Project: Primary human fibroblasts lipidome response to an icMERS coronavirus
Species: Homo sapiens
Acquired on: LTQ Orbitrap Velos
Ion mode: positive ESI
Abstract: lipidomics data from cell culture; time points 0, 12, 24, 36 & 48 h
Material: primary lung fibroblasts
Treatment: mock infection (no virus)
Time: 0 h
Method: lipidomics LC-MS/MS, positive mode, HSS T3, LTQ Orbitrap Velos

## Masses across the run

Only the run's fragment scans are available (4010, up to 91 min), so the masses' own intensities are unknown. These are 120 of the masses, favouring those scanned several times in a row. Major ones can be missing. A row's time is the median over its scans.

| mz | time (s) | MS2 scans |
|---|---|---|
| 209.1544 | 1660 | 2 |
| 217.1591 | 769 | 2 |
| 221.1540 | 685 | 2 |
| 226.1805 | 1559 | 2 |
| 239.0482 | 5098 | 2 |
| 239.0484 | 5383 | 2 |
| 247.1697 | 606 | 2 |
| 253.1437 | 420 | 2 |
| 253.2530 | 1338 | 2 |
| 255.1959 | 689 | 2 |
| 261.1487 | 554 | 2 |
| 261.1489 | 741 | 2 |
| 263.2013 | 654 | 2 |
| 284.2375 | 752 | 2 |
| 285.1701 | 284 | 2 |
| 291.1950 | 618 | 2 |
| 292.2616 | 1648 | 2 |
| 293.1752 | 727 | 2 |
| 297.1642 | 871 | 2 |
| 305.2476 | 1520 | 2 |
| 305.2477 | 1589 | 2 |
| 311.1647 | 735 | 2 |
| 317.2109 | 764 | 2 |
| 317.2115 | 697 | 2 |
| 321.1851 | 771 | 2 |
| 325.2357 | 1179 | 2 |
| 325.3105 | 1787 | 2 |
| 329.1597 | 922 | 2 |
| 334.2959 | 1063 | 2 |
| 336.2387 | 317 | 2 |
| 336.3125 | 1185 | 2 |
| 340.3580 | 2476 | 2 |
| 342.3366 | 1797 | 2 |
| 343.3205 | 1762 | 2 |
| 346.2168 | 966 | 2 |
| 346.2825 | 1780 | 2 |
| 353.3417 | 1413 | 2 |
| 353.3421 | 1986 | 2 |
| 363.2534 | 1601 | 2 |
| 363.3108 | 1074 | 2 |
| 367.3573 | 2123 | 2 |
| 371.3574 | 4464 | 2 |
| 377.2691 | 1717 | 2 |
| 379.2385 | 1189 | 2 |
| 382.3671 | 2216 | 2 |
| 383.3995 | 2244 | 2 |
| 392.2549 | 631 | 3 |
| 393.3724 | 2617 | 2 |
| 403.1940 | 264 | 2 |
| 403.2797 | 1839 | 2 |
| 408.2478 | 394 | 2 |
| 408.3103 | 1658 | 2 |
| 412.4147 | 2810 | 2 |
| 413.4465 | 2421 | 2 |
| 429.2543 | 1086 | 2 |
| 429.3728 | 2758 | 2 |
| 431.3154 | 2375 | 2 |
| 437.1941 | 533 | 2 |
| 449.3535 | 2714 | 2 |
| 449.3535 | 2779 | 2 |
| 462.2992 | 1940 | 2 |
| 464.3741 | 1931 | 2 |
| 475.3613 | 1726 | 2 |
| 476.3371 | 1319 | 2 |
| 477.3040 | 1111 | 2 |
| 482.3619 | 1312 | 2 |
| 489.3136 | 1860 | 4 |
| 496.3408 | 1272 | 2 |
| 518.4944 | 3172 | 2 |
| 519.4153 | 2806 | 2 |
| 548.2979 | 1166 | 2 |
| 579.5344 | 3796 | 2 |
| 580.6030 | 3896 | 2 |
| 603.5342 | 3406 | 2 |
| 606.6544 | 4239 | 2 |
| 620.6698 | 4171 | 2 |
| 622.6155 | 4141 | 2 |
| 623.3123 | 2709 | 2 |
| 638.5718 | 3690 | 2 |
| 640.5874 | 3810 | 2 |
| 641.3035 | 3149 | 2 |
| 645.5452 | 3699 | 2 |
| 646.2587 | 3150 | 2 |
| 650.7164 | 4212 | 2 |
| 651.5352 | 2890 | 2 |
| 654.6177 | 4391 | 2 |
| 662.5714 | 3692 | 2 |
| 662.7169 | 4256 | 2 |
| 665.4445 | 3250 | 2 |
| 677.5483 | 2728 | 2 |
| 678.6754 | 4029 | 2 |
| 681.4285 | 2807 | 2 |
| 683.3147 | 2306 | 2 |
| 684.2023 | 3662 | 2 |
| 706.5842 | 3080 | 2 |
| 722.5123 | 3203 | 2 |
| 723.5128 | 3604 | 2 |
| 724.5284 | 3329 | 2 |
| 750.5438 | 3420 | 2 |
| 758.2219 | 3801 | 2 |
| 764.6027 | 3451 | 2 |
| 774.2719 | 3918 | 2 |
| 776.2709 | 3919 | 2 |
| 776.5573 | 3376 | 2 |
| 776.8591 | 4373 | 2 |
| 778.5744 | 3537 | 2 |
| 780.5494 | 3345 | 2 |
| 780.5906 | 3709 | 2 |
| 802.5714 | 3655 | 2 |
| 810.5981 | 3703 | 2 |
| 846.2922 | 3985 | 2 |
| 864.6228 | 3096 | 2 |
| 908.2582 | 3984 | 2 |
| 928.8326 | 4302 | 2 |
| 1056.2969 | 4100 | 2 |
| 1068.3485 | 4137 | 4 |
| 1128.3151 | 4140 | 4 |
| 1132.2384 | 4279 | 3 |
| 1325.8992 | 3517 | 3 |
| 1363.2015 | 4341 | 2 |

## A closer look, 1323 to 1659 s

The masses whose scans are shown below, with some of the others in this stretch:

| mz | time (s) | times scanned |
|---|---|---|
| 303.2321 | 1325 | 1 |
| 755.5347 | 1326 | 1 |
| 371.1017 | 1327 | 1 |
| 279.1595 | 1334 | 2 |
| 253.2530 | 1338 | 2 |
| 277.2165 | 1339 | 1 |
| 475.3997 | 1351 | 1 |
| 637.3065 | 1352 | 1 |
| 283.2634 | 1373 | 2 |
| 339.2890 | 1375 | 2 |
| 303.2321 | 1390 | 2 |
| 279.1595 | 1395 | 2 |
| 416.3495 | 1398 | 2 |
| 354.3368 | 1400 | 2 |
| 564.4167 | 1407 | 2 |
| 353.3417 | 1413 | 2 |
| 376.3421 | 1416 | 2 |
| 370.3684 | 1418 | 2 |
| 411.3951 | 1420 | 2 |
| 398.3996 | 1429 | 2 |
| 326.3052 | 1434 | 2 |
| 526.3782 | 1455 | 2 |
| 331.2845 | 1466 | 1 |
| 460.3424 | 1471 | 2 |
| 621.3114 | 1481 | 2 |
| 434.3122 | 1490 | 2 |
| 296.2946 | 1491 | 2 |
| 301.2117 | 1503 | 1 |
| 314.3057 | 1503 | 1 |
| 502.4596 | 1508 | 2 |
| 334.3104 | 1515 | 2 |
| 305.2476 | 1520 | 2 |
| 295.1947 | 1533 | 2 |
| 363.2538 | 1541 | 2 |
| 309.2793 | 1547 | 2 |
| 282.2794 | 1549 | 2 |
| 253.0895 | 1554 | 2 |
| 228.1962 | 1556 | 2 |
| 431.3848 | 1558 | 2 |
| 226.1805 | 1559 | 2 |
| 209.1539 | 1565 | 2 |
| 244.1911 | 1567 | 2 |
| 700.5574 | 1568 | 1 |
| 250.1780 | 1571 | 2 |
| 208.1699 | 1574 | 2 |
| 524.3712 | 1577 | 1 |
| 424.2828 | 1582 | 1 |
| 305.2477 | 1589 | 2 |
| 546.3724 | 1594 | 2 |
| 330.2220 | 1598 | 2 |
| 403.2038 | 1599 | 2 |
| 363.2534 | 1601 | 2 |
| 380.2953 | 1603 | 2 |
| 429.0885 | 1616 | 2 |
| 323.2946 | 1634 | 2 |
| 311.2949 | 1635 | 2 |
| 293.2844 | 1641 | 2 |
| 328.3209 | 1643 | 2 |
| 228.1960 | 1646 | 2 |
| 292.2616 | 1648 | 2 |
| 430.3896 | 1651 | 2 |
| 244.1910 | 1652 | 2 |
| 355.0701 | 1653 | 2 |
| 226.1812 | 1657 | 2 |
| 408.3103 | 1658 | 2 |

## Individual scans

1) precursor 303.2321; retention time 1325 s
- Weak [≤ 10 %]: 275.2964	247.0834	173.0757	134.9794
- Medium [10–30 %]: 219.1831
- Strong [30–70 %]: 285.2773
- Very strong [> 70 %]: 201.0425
Ion formula C20H31O2+; adduct and structure open. A better scan would help confirm this. Much of the strong signal is not assigned to this ion.

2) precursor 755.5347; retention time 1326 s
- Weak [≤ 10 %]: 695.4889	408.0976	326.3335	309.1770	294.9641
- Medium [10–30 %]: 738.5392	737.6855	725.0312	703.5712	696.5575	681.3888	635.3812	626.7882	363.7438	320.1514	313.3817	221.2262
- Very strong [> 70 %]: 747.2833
Best ion formula, uncertain: C41H76N2O8P+. A better scan would help confirm this. Much of the strong signal is not assigned to this ion.

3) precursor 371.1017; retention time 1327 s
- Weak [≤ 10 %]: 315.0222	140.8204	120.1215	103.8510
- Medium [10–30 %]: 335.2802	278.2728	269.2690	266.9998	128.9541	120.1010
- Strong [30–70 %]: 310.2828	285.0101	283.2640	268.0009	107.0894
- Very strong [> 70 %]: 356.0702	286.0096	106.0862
Likely siloxane background ion. A better scan would help confirm this.

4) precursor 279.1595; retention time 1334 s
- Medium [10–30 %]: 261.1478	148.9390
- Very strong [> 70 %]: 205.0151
Ion formula C16H23O4+; adduct and structure open. A better scan would help confirm this. Much of the strong signal is not assigned to this ion.

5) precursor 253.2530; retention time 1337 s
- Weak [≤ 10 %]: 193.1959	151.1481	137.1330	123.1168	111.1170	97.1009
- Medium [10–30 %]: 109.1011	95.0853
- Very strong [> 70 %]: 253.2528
Ion formula C17H33O+; adduct and structure open.
Structure candidates for C17H34O2 [M+H-H2O]+, most likely first:
- 1-hydroxyheptadecan-4-one, CCCCCCCCCCCCCC(=O)CCCO: 11%
- 2-hydroxyheptadecan-4-one, CCCCCCCCCCCCCC(=O)CC(C)O: 9%
- 4-hydroxyheptadecan-6-one, CCCCCCCCCCCC(=O)CC(O)CCC: 9%
- FA 17:0, CCCCCCCCCCCCCCCCC(=O)O: 5%
- not listed: 66%
Peak formulas, by exact mass:
- 95.0853: C7H11+
- 97.1009: C7H13+
- 109.1011: C8H13+
- 111.1170: C8H15+
- 123.1168: C9H15+
- 137.1330: C10H17+
- 151.1481: C11H19+
- 193.1959: C14H25+ (loss of C3H8O)
- 253.2528: C17H33O+ (precursor)

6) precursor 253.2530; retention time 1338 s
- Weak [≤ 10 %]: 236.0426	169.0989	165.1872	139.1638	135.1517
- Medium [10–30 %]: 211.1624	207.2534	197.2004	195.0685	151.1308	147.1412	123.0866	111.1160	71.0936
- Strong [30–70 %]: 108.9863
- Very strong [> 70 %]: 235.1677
Ion formula C17H33O+; adduct and structure open. A better scan would help confirm this. Much of the strong signal is not assigned to this ion.

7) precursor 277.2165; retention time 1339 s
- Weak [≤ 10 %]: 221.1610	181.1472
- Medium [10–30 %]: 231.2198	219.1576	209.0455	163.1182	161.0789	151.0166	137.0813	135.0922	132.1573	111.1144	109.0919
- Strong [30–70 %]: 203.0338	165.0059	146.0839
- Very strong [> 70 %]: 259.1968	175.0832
Best ion formula, uncertain: C18H29O2+. A better scan would help confirm this. Much of the strong signal is not assigned to this ion.

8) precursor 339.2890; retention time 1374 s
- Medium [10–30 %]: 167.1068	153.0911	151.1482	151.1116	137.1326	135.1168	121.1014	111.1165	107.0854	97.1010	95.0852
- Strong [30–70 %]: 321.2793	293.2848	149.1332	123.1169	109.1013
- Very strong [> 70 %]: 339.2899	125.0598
Ion formula C21H39O3+; adduct and structure open.
Peak formulas, by exact mass:
- 95.0852: C7H11+
- 97.1010: C7H13+
- 107.0854: C8H11+
- 109.1013: C8H13+
- 111.1165: C8H15+
- 121.1014: C9H13+
- 123.1169: C9H15+
- 125.0598: C7H9O2+
- 135.1168: C10H15+
- 137.1326: C10H17+
- 149.1332: C11H17+
- 151.1116: C10H15O+
- 151.1482: C11H19+
- 153.0911: C9H13O2+
- 167.1068: C10H15O2+
- 293.2848: C20H37O+ (loss of CH2O2)
- 321.2793: C21H37O2+ (loss of H2O)
- 339.2899: C21H39O3+ (precursor)

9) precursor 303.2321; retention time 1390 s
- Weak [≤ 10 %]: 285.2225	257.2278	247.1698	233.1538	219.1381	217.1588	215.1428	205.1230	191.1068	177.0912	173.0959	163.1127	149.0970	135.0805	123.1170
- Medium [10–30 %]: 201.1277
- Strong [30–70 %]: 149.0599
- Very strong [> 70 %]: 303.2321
Ion formula C20H31O2+; adduct and structure open.
Peak formulas, by exact mass:
- 123.1170: C9H15+
- 135.0805: C9H11O+
- 149.0599: C9H9O2+
- 149.0970: C10H13O+
- 163.1127: C11H15O+
- 173.0959: C12H13O+
- 177.0912: C11H13O2+
- 191.1068: C12H15O2+
- 201.1277: C14H17O+
- 205.1230: C13H17O2+ (loss of C7H14)
- 215.1428: C15H19O+ (loss of C5H12O)
- 217.1588: C15H21O+ (loss of C5H10O)
- 219.1381: C14H19O2+ (loss of C6H12)
- 233.1538: C15H21O2+ (loss of C5H10)
- 247.1698: C16H23O2+ (loss of C4H8)
- 257.2278: C19H29+ (loss of CH2O2)
- 285.2225: C20H29O+ (loss of H2O)
- 303.2321: C20H31O2+ (precursor)

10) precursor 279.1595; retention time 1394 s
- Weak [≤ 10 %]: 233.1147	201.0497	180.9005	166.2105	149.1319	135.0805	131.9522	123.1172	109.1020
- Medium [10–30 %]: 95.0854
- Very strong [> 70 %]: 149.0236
Ion C16H23O4+, likely [M+H]+ of C16H22O4; structure open.
Structure candidates for C16H22O4 [M+H]+, most likely first:
- Dibutyl phthalate, CCCCOC(=O)c1ccccc1C(=O)OCCCC: 35%
- Octyl hydrogen phthalate, CCCCCCCCOC(=O)c1ccccc1C(=O)O: 3%
- not listed: 62%
Peak formulas, by exact mass:
- 95.0854: C7H11+
- 109.1020: C8H13+
- 123.1172: C9H15+
- 135.0805: C9H11O+
- 149.0236: C8H5O3+
- 149.1319: C11H17+

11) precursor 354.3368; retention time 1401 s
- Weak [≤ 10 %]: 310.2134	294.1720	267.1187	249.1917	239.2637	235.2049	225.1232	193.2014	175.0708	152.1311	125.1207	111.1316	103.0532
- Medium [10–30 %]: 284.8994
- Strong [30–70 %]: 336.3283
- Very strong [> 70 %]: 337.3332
Ion formula C22H44NO2+; adduct and structure open.

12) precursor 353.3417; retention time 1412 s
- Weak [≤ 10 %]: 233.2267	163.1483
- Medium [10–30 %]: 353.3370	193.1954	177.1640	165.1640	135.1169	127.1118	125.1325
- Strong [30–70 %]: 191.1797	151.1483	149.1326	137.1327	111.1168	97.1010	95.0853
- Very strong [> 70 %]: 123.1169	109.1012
Ion C23H45O2+, likely [M+H]+ of C23H44O2; structure open.
Peak formulas, by exact mass:
- 95.0853: C7H11+
- 97.1010: C7H13+
- 109.1012: C8H13+
- 111.1168: C8H15+
- 123.1169: C9H15+
- 125.1325: C9H17+
- 127.1118: C8H15O+
- 135.1169: C10H15+
- 137.1327: C10H17+
- 149.1326: C11H17+
- 151.1483: C11H19+
- 163.1483: C12H19+
- 165.1640: C12H21+
- 177.1640: C13H21+
- 191.1797: C14H23+
- 193.1954: C14H25+

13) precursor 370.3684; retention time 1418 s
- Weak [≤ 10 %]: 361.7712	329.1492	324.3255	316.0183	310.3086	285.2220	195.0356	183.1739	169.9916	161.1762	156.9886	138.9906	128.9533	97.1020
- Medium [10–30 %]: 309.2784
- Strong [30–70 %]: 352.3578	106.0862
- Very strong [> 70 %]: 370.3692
Ion formula C23H48NO2+; adduct and structure open.
Peak formulas, by exact mass:
- 97.1020: C7H13+
- 106.0862: C4H12NO2+
- 183.1739: C12H23O+
- 310.3086: C20H40NO+ (loss of C3H8O)
- 324.3255: C21H42NO+ (loss of C2H6O)
- 352.3578: C23H46NO+ (loss of H2O)
- 370.3692: C23H48NO2+ (precursor)

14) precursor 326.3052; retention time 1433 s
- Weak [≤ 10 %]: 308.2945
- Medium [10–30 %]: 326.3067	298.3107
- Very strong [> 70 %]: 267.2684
Ion C20H40NO2+, likely [M+H]+ of C20H39NO2; structure open.
Structure candidates for C20H39NO2 [M+H]+, most likely first:
- N-(2-oxoethyl)octadecanamide, CCCCCCCCCCCCCCCCCC(=O)NCC=O: 26%
- not listed: 74%
Peak formulas, by exact mass:
- 267.2684: C18H35O+ (loss of C2H5NO)
- 298.3107: C19H40NO+ (loss of CO)
- 308.2945: C20H38NO+ (loss of H2O)
- 326.3067: C20H40NO2+ (precursor)

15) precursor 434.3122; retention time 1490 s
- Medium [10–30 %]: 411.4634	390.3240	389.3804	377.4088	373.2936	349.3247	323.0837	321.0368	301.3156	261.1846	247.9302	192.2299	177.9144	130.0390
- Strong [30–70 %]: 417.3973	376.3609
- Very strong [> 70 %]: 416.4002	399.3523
Mass differences fit CO2 to 390.3240.

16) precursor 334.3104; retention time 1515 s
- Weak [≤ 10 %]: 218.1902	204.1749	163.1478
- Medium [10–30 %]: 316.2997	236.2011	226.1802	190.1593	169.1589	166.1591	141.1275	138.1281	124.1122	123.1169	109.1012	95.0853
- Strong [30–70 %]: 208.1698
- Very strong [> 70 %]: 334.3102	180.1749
Ion formula C22H40NO+; adduct and structure open.
Peak formulas, by exact mass:
- 95.0853: C7H11+
- 109.1012: C8H13+
- 123.1169: C9H15+
- 124.1122: C8H14N+
- 138.1281: C9H16N+
- 141.1275: C9H17O+
- 163.1478: C12H19+
- 166.1591: C11H20N+
- 169.1589: C11H21O+
- 180.1749: C12H22N+
- 190.1593: C13H20N+
- 204.1749: C14H22N+
- 208.1698: C13H22NO+
- 218.1902: C15H24N+
- 236.2011: C15H26NO+ (loss of C7H14)
- 316.2997: C22H38N+ (loss of H2O)
- 334.3102: C22H40NO+ (precursor)

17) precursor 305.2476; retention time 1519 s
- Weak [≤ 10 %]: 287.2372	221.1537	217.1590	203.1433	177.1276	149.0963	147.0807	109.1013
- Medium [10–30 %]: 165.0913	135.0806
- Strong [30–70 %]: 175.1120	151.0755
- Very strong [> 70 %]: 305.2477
Ion formula C20H33O2+; adduct and structure open.
Peak formulas, by exact mass:
- 109.1013: C8H13+
- 135.0806: C9H11O+
- 147.0807: C10H11O+
- 149.0963: C10H13O+
- 151.0755: C9H11O2+
- 165.0913: C10H13O2+
- 175.1120: C12H15O+
- 177.1276: C12H17O+
- 203.1433: C14H19O+
- 217.1590: C15H21O+ (loss of C5H12O)
- 221.1537: C14H21O2+ (loss of C6H12)
- 287.2372: C20H31O+ (loss of H2O)
- 305.2477: C20H33O2+ (precursor)

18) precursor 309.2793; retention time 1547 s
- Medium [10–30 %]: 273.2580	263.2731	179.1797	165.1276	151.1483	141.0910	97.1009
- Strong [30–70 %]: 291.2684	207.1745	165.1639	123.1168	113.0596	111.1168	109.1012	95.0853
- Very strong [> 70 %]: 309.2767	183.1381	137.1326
Ion formula C20H37O2+; adduct and structure open.
Peak formulas, by exact mass:
- 95.0853: C7H11+
- 97.1009: C7H13+
- 109.1012: C8H13+
- 111.1168: C8H15+
- 113.0596: C6H9O2+
- 123.1168: C9H15+
- 137.1326: C10H17+
- 141.0910: C8H13O2+
- 151.1483: C11H19+
- 165.1276: C11H17O+
- 165.1639: C12H21+
- 179.1797: C13H23+
- 183.1381: C11H19O2+
- 207.1745: C14H23O+
- 263.2731: C19H35+ (loss of CH2O2)
- 273.2580: C20H33+ (loss of 2 H2O)
- 291.2684: C20H35O+ (loss of H2O)
- 309.2767: C20H37O2+ (precursor)

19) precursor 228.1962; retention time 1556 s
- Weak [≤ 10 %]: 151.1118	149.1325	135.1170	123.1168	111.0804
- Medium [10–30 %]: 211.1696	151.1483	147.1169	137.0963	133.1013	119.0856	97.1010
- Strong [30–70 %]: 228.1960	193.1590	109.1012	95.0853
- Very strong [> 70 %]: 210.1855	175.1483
Ion formula C13H26NO2+; adduct and structure open.
Peak formulas, by exact mass:
- 95.0853: C7H11+
- 97.1010: C7H13+
- 109.1012: C8H13+
- 111.0804: C7H11O+
- 119.0856: C9H11+
- 123.1168: C9H15+
- 133.1013: C10H13+
- 135.1170: C10H15+
- 147.1169: C11H15+
- 149.1325: C11H17+
- 151.1118: C10H15O+
- 151.1483: C11H19+ (loss of C2H7NO2)
- 175.1483: C13H19+ (loss of 2 H2O + NH3)
- 193.1590: C13H21O+ (loss of H2O + NH3)
- 210.1855: C13H24NO+ (loss of H2O)
- 211.1696: C13H23O2+ (loss of NH3)
- 228.1960: C13H26NO2+ (precursor)

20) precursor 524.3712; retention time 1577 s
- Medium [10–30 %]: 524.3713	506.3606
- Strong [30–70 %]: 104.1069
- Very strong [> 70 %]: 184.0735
Lipid: LPC 18:0 (C26H54NO7P, [M+H]+).
Peak formulas, by exact mass:
- 104.1069: C5H14NO+
- 184.0735: C5H15NO4P+
- 506.3606: C26H53NO6P+ (loss of H2O)
- 524.3713: C26H55NO7P+ (precursor)

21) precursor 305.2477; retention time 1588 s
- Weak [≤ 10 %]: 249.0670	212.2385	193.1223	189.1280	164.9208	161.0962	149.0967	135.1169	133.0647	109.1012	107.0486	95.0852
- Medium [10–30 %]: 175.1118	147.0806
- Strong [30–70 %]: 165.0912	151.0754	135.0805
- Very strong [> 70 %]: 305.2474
Ion C20H33O2+, likely [M+H]+ of C20H32O2; structure open.
Peak formulas, by exact mass:
- 95.0852: C7H11+
- 107.0486: C7H7O+
- 109.1012: C8H13+
- 133.0647: C9H9O+
- 135.0805: C9H11O+
- 135.1169: C10H15+
- 147.0806: C10H11O+
- 149.0967: C10H13O+
- 151.0754: C9H11O2+
- 161.0962: C11H13O+
- 165.0912: C10H13O2+
- 175.1118: C12H15O+
- 189.1280: C13H17O+
- 193.1223: C12H17O2+
- 305.2474: C20H33O2+ (precursor)

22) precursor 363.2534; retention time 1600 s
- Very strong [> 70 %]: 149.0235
Ion C22H35O4+, likely [M+H]+ of C22H34O4; structure open. Class: Benzene and substituted derivatives.
Structure candidates for C22H34O4 [M+H]+, most likely first:
- Diheptyl phthalate, CCCCCCCOC(=O)c1ccccc1C(=O)OCCCCCCC: 9%
- 2-tetradecoxycarbonylbenzoic acid, CCCCCCCCCCCCCCOC(=O)c1ccccc1C(=O)O: 5%
- Diisoheptyl phthalate, CC(C)CCCCOC(=O)c1ccccc1C(=O)OCCCCC(C)C: 4%
- not listed: 82%
Peak formulas, by exact mass:
- 149.0235: C8H5O3+

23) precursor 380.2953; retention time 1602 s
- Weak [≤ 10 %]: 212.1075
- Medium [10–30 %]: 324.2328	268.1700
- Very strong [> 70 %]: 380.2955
Ion C26H38NO+, likely [M+H]+ of C26H37NO; structure open.
Structure candidates for C26H37NO [M+H]+, most likely first:
- 2-phenyl-N-(2,4,6-tritert-butylphenyl)acetamide, CC(C)(C)c1cc(C(C)(C)C)c(NC(=O)Cc2ccccc2)c(C(C)(C)C)c1: 22%
- Cc1ccc(C(=O)Nc2c(C(C)(C)C)cc(C(C)(C)C)cc2C(C)(C)C)cc1 (in silico): 4%
- not listed: 74%
Peak formulas, by exact mass:
- 212.1075: C14H14NO+
- 268.1700: C18H22NO+
- 324.2328: C22H30NO+ (loss of C4H8)
- 380.2955: C26H38NO+ (precursor)

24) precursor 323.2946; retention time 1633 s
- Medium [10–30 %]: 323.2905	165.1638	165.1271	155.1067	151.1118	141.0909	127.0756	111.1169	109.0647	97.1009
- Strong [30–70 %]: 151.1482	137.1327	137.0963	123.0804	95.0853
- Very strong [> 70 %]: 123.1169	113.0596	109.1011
Ion C21H39O2+, likely [M+H]+ of C21H38O2; structure open.
Structure candidates for C21H38O2 [M+H]+, most likely first:
- 3-Hexadecyl-5-methylfuran-2(5H)-one, CCCCCCCCCCCCCCCCC1=CC(C)OC1=O: 16%
- not listed: 84%
Peak formulas, by exact mass:
- 95.0853: C7H11+
- 97.1009: C7H13+
- 109.0647: C7H9O+
- 109.1011: C8H13+
- 111.1169: C8H15+
- 113.0596: C6H9O2+
- 123.0804: C8H11O+
- 123.1169: C9H15+
- 127.0756: C7H11O2+
- 137.0963: C9H13O+
- 137.1327: C10H17+
- 141.0909: C8H13O2+
- 151.1118: C10H15O+
- 151.1482: C11H19+
- 155.1067: C9H15O2+
- 165.1271: C11H17O+
- 165.1638: C12H21+

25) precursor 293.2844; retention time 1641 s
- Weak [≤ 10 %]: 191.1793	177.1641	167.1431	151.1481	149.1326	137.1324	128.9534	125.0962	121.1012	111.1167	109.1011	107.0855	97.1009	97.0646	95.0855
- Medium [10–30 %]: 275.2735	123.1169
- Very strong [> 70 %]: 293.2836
Ion formula C20H37O+; adduct and structure open.
Peak formulas, by exact mass:
- 95.0855: C7H11+
- 97.0646: C6H9O+
- 97.1009: C7H13+
- 107.0855: C8H11+
- 109.1011: C8H13+
- 111.1167: C8H15+
- 121.1012: C9H13+
- 123.1169: C9H15+
- 125.0962: C8H13O+
- 137.1324: C10H17+
- 149.1326: C11H17+
- 151.1481: C11H19+
- 167.1431: C11H19O+
- 177.1641: C13H21+
- 191.1793: C14H23+
- 275.2735: C20H35+ (loss of H2O)
- 293.2836: C20H37O+ (precursor)

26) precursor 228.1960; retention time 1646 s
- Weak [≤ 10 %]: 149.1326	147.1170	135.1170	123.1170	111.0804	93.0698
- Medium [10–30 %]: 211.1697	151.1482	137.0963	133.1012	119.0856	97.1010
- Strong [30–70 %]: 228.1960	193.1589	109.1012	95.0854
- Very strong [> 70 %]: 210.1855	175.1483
Ion formula C13H26NO2+; adduct and structure open. Class: Fatty Acyls.
Peak formulas, by exact mass:
- 93.0698: C7H9+
- 95.0854: C7H11+
- 97.1010: C7H13+
- 109.1012: C8H13+
- 111.0804: C7H11O+
- 119.0856: C9H11+
- 123.1170: C9H15+
- 133.1012: C10H13+
- 135.1170: C10H15+
- 147.1170: C11H15+
- 149.1326: C11H17+
- 151.1482: C11H19+ (loss of C2H7NO2)
- 175.1483: C13H19+ (loss of 2 H2O + NH3)
- 193.1589: C13H21O+ (loss of H2O + NH3)
- 210.1855: C13H24NO+ (loss of H2O)
- 211.1697: C13H23O2+ (loss of NH3)
- 228.1960: C13H26NO2+ (precursor)

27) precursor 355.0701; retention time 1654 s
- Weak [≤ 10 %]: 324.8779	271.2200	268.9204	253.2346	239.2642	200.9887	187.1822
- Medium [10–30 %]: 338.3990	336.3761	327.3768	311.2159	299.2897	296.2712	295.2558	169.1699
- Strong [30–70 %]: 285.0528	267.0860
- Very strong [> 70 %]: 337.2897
Likely siloxane background ion. A better scan would help confirm this.

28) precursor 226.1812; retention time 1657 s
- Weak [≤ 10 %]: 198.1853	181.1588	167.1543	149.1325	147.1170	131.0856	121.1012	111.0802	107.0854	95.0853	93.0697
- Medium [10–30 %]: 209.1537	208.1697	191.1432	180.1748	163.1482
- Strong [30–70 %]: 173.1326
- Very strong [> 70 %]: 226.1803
Ion formula C13H24NO2+; adduct and structure open.
Peak formulas, by exact mass:
- 93.0697: C7H9+
- 95.0853: C7H11+
- 107.0854: C8H11+
- 111.0802: C7H11O+
- 121.1012: C9H13+
- 131.0856: C10H11+
- 147.1170: C11H15+
- 149.1325: C11H17+ (loss of C2H7NO2)
- 163.1482: C12H19+ (loss of CH5NO2)
- 173.1326: C13H17+ (loss of 2 H2O + NH3)
- 180.1748: C12H22N+ (loss of CH2O2)
- 181.1588: C12H21O+ (loss of CH3NO)
- 191.1432: C13H19O+ (loss of H2O + NH3)
- 198.1853: C12H24NO+ (loss of CO)
- 208.1697: C13H22NO+ (loss of H2O)
- 209.1537: C13H21O2+ (loss of NH3)
- 226.1803: C13H24NO2+ (precursor)

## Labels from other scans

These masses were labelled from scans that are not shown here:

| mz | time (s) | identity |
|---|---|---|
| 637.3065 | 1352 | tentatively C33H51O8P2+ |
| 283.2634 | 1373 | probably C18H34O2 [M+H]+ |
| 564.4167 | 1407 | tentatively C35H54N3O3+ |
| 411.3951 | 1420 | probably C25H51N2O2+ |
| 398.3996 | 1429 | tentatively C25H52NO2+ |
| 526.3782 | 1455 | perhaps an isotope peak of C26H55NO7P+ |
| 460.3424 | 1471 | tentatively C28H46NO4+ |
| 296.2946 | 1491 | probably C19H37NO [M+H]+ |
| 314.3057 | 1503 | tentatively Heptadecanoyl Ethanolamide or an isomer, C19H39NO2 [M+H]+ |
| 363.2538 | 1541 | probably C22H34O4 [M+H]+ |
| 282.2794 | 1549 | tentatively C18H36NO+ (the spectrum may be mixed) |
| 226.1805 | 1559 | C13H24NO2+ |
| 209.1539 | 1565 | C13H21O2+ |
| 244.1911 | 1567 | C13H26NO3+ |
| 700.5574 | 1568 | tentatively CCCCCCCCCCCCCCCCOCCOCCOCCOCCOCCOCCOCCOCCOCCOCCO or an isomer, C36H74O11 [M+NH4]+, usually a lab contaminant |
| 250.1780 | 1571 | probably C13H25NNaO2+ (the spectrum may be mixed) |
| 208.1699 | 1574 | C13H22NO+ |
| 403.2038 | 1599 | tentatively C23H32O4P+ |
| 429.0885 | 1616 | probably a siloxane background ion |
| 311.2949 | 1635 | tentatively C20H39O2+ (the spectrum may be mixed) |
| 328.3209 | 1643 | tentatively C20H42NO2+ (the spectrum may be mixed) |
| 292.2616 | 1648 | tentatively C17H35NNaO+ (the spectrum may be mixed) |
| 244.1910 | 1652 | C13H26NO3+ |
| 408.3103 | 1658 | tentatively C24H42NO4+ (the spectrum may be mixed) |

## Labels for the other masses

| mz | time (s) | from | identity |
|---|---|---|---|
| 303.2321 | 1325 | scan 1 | probably C20H31O2+ (the spectrum may be mixed) |
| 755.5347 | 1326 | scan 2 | tentatively C41H76N2O8P+ (the spectrum may be mixed) |
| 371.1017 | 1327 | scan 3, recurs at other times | probably a siloxane background ion (perhaps background, or a peak's tail) |
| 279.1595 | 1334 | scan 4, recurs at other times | probably C16H23O4+ (the spectrum may be mixed) (perhaps background, or a peak's tail) |
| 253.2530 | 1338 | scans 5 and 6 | C17H33O+ |
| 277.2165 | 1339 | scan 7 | tentatively C18H29O2+ (the spectrum may be mixed) |
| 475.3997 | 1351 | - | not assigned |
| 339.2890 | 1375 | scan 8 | C21H39O3+ |
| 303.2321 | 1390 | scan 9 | C20H31O2+ |
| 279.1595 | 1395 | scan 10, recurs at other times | probably C16H22O4 [M+H]+ (perhaps background, or a peak's tail) |
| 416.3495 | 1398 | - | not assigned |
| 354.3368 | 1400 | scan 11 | C22H44NO2+ |
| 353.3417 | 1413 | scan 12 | probably C23H44O2 [M+H]+ |
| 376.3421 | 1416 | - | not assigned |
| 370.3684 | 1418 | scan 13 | C23H48NO2+ |
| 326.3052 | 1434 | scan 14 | probably C20H39NO2 [M+H]+ |
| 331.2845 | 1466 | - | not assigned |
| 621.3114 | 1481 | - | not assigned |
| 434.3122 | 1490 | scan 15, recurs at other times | not assigned (perhaps background, or a peak's tail) |
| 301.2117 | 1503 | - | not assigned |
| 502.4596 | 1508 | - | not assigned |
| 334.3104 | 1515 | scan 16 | C22H40NO+ |
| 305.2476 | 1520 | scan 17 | C20H33O2+ |
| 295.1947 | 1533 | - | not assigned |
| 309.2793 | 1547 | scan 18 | C20H37O2+ |
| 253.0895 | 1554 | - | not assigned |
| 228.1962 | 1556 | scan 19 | C13H26NO2+ |
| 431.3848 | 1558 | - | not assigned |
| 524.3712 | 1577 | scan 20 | LPC 18:0, C26H54NO7P [M+H]+ |
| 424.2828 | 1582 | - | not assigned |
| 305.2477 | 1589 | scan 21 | probably C20H32O2 [M+H]+ |
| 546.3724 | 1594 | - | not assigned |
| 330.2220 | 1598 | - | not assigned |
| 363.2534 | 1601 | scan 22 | probably C22H34O4 [M+H]+ |
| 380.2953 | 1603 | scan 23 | probably C26H37NO [M+H]+ |
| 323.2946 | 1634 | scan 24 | probably C21H38O2 [M+H]+ |
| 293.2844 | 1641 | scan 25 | C20H37O+ |
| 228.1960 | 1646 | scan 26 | C13H26NO2+ |
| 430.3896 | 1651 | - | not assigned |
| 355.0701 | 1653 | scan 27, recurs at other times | probably a siloxane background ion (perhaps background, or a peak's tail) |
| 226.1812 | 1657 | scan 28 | C13H24NO2+ |